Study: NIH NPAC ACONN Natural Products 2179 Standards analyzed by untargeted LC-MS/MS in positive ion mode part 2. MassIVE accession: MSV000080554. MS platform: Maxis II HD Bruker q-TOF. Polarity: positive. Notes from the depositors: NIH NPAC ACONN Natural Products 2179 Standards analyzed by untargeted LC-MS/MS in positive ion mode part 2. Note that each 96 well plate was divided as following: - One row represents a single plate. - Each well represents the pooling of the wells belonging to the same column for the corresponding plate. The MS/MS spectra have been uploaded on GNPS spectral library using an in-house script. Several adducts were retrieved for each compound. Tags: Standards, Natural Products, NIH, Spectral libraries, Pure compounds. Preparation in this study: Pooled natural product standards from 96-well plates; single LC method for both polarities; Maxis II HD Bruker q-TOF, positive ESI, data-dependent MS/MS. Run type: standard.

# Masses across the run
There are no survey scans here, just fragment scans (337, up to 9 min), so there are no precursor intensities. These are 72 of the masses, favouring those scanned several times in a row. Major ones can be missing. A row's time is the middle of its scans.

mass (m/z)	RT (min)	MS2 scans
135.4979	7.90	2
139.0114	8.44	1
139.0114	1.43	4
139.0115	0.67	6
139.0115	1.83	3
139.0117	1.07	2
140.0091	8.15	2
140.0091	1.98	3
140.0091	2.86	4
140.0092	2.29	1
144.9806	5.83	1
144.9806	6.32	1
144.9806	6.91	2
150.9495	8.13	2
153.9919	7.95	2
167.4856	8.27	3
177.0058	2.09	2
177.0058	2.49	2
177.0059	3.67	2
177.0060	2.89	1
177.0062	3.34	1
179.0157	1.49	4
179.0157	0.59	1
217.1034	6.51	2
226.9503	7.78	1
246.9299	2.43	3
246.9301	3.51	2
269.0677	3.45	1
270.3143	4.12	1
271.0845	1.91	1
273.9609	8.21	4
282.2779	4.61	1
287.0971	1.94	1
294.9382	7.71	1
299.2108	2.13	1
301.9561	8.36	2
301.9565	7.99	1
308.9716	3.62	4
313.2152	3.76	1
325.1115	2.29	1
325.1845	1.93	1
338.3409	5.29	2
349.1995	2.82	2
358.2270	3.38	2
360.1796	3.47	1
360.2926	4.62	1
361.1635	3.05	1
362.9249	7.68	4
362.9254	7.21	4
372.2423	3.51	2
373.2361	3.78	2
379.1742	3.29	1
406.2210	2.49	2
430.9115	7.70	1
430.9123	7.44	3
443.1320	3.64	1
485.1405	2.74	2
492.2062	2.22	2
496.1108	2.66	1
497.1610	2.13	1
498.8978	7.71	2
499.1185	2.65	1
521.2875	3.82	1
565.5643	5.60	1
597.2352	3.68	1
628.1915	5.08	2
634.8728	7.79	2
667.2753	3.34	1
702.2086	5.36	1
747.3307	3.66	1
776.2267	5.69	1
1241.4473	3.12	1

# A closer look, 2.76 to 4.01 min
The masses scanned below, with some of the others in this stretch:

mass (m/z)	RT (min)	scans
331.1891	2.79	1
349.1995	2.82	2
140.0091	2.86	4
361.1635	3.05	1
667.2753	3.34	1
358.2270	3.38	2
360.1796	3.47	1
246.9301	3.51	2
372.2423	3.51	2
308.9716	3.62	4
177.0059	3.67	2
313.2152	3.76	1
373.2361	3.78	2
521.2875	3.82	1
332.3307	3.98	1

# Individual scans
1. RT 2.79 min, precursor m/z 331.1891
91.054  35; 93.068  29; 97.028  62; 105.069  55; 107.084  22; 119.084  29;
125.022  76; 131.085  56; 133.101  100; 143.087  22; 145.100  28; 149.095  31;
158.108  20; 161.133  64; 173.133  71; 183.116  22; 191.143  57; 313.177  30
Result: The ion is C20H27O4+. Likely class: Prenol lipids.
Structure candidates for C20H28O5 [M+H-H2O]+, most likely first: C=C1CCC2C(C)(CO)C(O)CCC2(C)C1CC(=O)C1=CCOC1=O: 0.07; 14-Deoxy-11-oxoandrographolide, C=C1CCC2C(C)(CO)C(O)CCC2(C)C1C(=O)CC1=CCOC1=O: 0.03; something else: 0.90

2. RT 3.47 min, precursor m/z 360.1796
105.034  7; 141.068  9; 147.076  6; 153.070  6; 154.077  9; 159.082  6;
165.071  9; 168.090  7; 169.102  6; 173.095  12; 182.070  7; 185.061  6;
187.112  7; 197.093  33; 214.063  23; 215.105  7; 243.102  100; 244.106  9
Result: The ion is C20H26NO5+.

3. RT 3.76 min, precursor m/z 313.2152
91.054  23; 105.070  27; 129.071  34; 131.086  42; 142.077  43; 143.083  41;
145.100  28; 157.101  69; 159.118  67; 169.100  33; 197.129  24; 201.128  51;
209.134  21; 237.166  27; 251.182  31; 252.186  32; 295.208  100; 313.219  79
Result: The ion is C21H29O2+.
Structure candidates, most likely first: CC(=O)C1(O)CCC2C3C(O)CC4=CC(O)CCC4(C)C3CCC21C as [M+H-2H2O]+: 0.19; CC(=O)C1(O)CCC2C3CCC4=CC(O)CCC4(C)C3=CCC21C as [M+H-H2O]+: 0.10; something else: 0.71

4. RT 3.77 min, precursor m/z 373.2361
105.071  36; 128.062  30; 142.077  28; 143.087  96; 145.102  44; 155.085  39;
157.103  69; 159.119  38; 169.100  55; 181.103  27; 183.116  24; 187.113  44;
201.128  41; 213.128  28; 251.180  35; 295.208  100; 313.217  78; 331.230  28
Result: The ion is C23H33O4+.

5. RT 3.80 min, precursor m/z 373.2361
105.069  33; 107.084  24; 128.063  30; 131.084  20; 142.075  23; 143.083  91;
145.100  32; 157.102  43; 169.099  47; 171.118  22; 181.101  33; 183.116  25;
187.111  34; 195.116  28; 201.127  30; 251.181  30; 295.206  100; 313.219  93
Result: The ion is C23H33O4+.

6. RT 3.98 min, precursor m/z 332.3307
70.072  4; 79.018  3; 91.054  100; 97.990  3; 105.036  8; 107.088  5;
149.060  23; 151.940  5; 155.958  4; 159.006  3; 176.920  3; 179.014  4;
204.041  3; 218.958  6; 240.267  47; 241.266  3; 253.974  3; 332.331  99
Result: The ion is C23H42N+. Likely class: Benzene and substituted derivatives.

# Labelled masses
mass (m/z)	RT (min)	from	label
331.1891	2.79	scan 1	C20H27O4+
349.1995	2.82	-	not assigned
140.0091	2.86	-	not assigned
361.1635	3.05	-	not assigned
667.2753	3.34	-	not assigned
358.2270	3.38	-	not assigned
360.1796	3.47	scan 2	C20H26NO5+
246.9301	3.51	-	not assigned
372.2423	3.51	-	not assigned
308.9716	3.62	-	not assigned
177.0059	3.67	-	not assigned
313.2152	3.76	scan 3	C21H29O2+
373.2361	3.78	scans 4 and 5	C23H33O4+
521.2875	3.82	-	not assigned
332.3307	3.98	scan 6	C23H42N+